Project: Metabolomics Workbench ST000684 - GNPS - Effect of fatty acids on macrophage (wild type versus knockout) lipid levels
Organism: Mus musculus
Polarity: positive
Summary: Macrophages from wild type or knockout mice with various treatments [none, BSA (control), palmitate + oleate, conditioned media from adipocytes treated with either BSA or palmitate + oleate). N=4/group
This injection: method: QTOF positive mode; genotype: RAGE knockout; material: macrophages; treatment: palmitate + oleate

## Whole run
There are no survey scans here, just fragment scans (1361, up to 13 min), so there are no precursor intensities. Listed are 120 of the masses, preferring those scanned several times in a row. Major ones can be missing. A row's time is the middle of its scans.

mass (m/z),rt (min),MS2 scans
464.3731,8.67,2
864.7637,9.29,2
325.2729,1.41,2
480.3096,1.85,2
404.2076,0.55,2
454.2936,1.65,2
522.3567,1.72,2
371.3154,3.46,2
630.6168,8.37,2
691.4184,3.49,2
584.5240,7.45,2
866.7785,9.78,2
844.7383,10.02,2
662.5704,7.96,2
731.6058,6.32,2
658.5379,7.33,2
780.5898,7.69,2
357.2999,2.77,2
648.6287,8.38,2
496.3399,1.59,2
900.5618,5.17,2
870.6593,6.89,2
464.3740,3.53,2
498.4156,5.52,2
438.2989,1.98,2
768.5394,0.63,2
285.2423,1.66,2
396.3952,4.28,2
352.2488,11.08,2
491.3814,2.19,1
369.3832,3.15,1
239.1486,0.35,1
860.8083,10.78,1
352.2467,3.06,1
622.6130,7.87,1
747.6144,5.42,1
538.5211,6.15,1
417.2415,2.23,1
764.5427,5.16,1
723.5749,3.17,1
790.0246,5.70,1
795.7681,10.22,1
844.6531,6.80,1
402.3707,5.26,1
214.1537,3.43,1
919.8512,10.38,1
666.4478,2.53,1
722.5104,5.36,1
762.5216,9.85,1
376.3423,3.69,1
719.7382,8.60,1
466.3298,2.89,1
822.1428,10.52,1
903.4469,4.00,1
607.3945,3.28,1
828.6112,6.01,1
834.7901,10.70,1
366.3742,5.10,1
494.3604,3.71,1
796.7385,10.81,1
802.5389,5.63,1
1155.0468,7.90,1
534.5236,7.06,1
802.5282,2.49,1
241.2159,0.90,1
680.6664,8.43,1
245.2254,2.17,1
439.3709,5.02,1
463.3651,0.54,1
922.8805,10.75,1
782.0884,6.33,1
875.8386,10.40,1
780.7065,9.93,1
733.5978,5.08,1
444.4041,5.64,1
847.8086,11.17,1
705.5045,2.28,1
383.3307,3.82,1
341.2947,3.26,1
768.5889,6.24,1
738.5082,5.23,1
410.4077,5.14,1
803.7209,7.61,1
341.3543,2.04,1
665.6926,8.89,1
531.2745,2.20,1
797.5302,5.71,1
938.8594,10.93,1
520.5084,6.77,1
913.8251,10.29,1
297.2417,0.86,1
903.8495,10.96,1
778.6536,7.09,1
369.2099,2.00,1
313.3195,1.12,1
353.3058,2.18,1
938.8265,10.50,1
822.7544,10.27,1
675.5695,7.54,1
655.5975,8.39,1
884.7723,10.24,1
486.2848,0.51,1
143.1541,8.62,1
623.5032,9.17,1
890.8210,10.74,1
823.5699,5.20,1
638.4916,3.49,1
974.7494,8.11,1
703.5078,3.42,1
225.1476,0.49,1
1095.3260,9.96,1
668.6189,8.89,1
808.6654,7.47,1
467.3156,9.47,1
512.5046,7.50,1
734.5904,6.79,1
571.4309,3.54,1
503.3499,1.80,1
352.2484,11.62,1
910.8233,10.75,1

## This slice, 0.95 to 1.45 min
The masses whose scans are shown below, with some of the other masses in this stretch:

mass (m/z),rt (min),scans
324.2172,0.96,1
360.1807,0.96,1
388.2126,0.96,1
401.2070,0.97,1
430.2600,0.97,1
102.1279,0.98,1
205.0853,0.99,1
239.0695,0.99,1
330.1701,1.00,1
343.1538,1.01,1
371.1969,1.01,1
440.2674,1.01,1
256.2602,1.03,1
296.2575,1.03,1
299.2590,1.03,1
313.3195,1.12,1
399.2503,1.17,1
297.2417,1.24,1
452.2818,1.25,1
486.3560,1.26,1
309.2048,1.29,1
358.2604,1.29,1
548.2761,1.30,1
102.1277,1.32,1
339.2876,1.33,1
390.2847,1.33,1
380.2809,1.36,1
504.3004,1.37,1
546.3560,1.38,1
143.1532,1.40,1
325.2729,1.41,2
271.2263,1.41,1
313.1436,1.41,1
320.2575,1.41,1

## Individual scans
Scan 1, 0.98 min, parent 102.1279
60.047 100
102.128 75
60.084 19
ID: Tentative composition C6H16N+.

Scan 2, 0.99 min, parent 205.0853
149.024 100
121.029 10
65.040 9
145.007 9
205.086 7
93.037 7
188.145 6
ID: [M+H-H2O]+ of C12H14O4; best candidate, uncertain: Monobutyl phthalate, CCCCOC(=O)c1ccccc1C(=O)O. Estimated probability 0.51. Class: Benzene and substituted derivatives. This scan alone may not settle the call.
Possible structures for C12H14O4 [M+H-H2O]+ (probability): 0.51 Monobutyl phthalate, CCCCOC(=O)c1ccccc1C(=O)O | 0.49 something else

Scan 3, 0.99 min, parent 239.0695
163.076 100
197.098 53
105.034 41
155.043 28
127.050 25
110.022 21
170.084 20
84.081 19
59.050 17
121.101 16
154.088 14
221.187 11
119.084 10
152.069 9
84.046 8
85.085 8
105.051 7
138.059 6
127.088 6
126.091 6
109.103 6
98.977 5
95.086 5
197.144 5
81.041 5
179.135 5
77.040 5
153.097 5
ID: Fragments with one fitting formula: 95.086 C7H11+, 84.081 C5H10N+, 59.050 C3H7O+. Possible markers: 84.081 (lysine or pipecolate immonium).

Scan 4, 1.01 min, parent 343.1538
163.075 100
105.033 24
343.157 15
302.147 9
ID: [M+H]+ of C20H22O5; best candidate, uncertain: Di(propylene glycol) dibenzoate, CC(COCC(C)OC(=O)c1ccccc1)OC(=O)c1ccccc1. Estimated probability 0.69.
Possible structures for C20H22O5 [M+H]+ (probability): 0.69 Di(propylene glycol) dibenzoate, CC(COCC(C)OC(=O)c1ccccc1)OC(=O)c1ccccc1 | 0.09 2-(2-benzoyloxypropoxy)propyl benzoate, CC(COC(=O)c1ccccc1)OCC(C)OC(=O)c1ccccc1 | 0.08 3-(3-benzoyloxypropoxy)propyl benzoate, O=C(OCCCOCCCOC(=O)c1ccccc1)c1ccccc1 | 0.08 2-(1-benzoyloxypropan-2-yloxy)propyl benzoate, CC(COC(=O)c1ccccc1)OC(C)COC(=O)c1ccccc1 | 0.06 something else

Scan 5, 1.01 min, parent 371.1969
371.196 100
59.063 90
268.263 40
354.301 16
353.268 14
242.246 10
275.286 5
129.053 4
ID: Composition C21H27N2O4+; not identified further. Another ion of the same compound would help confirm this.

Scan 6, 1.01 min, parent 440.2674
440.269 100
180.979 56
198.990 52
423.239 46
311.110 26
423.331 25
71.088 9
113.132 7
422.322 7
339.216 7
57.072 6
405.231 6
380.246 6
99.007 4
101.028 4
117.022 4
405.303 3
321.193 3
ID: Precursor loses NH3 to 423.239, H2O + NH3 to 405.231, C2H4O2 to 380.246. [M+NH4]+ of C20H38O7S; best candidate, uncertain: Docusate, CCCCC(CC)COC(=O)CC(C(=O)OCC(CC)CCCC)S(=O)(=O)O. Estimated probability 0.59.
Possible structures for C20H38O7S [M+NH4]+ (probability): 0.59 Docusate, CCCCC(CC)COC(=O)CC(C(=O)OCC(CC)CCCC)S(=O)(=O)O | 0.04 1,4-dioctoxy-1,4-dioxobutane-2-sulfonic acid, CCCCCCCCOC(=O)CC(C(=O)OCCCCCCCC)S(=O)(=O)O | 0.37 something else

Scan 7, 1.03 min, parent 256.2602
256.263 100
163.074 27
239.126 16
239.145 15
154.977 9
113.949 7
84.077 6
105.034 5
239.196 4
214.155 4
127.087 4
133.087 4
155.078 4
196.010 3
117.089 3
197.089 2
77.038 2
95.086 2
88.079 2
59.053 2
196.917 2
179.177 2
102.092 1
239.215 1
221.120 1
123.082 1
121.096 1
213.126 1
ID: No annotation.

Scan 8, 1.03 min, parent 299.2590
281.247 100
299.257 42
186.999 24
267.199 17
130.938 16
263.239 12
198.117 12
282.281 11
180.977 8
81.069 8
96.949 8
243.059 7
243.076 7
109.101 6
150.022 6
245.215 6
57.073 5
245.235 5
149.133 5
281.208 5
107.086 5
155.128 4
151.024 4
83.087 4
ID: Ion C18H35O3+, likely [M+H]+ of C18H34O3; structure open. Estimated probability 0.93.
Possible structures for C18H34O3 [M+H]+ (probability): 0.28 FA 18:1+1O, CCCCCCCCC1OC1CCCCCCCC(=O)O | 0.06 4-Oxooctadecanoic acid, CCCCCCCCCCCCCCC(=O)CCC(=O)O | 0.03 12-Oxooctadecanoic acid, CCCCCCC(=O)CCCCCCCCCCC(=O)O | 0.03 10-Oxooctadecanoic acid, CCCCCCCCC(=O)CCCCCCCCC(=O)O | 0.60 something else

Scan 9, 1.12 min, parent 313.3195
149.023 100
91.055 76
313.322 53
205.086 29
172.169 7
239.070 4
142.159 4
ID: Ion C19H41N2O+, likely [M+H]+ of C19H40N2O; structure open.

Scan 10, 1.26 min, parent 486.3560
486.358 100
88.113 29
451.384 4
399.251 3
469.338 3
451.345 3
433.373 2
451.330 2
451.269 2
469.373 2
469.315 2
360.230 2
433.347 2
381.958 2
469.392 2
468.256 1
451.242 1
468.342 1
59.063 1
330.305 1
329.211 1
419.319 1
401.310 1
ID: Fragments with one fitting formula: 88.113 C5H14N+. Tentative formulas, best first: C23H53NO7P+ 0.09.

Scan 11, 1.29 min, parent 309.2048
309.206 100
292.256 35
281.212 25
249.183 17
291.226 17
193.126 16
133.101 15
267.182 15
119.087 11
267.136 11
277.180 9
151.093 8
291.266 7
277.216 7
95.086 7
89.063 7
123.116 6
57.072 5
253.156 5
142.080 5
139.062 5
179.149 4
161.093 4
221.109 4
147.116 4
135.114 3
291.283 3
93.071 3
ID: Precursor loses CH4O to 277.180, C2H4O2 to 249.183. Tentative composition C18H29O4+. This scan alone may not settle the call.

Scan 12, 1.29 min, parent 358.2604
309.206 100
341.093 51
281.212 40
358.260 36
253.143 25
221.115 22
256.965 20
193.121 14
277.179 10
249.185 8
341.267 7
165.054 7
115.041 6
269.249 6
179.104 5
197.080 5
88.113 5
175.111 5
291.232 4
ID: Tentative composition C19H36NO5+. Estimated probability 0.54.

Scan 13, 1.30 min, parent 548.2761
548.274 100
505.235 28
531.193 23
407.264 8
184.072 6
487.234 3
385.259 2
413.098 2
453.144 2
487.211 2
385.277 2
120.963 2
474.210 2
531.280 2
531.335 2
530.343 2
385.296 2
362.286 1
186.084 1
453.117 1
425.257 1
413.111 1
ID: Tentative composition C27H44NNaO7P+. Another ion of the same compound would help confirm this.

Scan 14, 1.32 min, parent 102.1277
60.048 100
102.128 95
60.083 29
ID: Tentative composition C6H16N+.

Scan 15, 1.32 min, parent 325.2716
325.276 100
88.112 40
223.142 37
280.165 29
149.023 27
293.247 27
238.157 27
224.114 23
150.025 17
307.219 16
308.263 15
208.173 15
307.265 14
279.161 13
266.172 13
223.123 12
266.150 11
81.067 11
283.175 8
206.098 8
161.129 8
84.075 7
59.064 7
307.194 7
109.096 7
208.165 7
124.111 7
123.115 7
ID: Fragments with one fitting formula: 124.111 C8H14N+, 88.112 C5H14N+.

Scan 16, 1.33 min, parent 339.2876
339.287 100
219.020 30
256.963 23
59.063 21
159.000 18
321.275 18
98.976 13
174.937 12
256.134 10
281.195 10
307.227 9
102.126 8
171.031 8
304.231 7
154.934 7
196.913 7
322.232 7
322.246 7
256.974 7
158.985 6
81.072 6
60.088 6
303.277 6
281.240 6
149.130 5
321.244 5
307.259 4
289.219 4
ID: Tentative composition C21H39O3+. This scan alone may not settle the call.

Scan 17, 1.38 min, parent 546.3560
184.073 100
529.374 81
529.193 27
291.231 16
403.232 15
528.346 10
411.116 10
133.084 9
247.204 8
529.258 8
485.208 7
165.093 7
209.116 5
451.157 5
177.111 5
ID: Composition C28H53NO7P+; not identified further. This scan alone may not settle the call.

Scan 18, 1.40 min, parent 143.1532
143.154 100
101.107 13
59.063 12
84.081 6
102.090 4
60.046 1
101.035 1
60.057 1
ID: Precursor loses C3H6 to 101.107. Ion C8H19N2+, likely [M+H]+ of C8H18N2; structure open. Estimated probability 0.87.
Possible structures for C8H18N2 [M+H]+ (probability): 0.06 N,N'-di(propan-2-yl)ethene-1,2-diamine, CC(C)NC=CNC(C)C | 0.06 N,N'-di(propan-2-yl)ethanimidamide, CC(=NC(C)C)NC(C)C | 0.88 something else

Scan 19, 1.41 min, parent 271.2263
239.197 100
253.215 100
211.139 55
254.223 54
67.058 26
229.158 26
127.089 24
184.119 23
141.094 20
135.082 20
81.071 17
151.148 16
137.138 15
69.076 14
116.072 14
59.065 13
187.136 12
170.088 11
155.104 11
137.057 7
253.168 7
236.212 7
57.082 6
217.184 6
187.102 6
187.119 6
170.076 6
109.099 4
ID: Precursor loses H2O to 253.215. Fragments with one fitting formula: 151.148 C11H19+.

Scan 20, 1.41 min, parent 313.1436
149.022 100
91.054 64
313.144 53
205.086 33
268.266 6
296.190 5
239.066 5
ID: Likely Benzyl butyl phthalate, CCCCOC(=O)c1ccccc1C(=O)OCc1ccccc1 or a close isomer (C19H20O4, [M+H]+). Estimated probability 0.81. Class: Benzene and substituted derivatives.
Possible structures for C19H20O4 [M+H]+ (probability): 0.45 Benzyl butyl phthalate, CCCCOC(=O)c1ccccc1C(=O)OCc1ccccc1 | 0.55 something else

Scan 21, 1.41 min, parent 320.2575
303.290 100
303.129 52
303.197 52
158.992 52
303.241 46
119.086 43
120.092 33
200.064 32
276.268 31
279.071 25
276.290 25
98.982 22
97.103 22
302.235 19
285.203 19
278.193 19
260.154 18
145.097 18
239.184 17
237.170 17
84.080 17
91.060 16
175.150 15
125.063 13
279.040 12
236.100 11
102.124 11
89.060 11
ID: Precursor loses CO2 to 276.268. Fragments with one fitting formula: 119.086 C9H11+, 89.060 C4H9O2+, 84.080 C5H10N+. Possible markers: 84.080 (lysine or pipecolate immonium).

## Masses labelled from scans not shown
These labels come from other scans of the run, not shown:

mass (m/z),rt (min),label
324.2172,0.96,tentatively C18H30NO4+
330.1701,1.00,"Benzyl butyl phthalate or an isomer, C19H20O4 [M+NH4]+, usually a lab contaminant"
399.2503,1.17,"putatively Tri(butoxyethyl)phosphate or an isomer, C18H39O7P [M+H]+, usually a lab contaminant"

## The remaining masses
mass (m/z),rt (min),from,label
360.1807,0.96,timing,"probably [M+NH4]+ of the molecule that gives 343.1538 (tentatively Di(propylene glycol) dibenzoate), usually a lab contaminant"
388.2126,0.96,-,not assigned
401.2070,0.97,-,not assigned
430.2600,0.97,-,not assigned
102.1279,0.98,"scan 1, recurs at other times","tentatively C6H16N+ (perhaps background, or a peak's tail)"
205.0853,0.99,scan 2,"tentatively Monobutyl phthalate, C12H14O4 [M+H-H2O]+, usually a lab contaminant"
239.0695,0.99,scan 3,not assigned
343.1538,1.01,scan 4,"tentatively Di(propylene glycol) dibenzoate, C20H22O5 [M+H]+, usually a lab contaminant"
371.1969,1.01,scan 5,probably C21H27N2O4+
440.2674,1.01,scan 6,"tentatively Docusate, C20H38O7S [M+NH4]+, usually a lab contaminant"
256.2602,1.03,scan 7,not assigned
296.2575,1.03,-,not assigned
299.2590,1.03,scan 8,probably C18H34O3 [M+H]+
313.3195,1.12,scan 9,probably C19H40N2O [M+H]+
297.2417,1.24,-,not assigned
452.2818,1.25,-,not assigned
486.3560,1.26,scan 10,not assigned
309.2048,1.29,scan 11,tentatively C18H29O4+
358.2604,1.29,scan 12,tentatively C19H36NO5+
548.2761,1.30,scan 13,tentatively C27H44NNaO7P+
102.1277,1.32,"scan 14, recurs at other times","tentatively C6H16N+ (perhaps background, or a peak's tail)"
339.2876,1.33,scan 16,tentatively C21H39O3+
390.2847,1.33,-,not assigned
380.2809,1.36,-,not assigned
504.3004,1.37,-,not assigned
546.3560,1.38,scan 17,probably C28H53NO7P+
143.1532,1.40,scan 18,probably C8H18N2 [M+H]+
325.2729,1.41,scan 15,not assigned
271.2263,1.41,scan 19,not assigned
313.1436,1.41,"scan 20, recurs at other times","likely Benzyl butyl phthalate or an isomer, C19H20O4 [M+H]+, usually a lab contaminant (perhaps background, or a peak's tail)"
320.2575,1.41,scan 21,not assigned

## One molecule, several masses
- At 1.01 min, 2 masses probably come from one molecule, tentatively Di(propylene glycol) dibenzoate (C20H22O5), usually a lab contaminant: 343.1538 [M+H]+ and 360.1807 [M+NH4]+.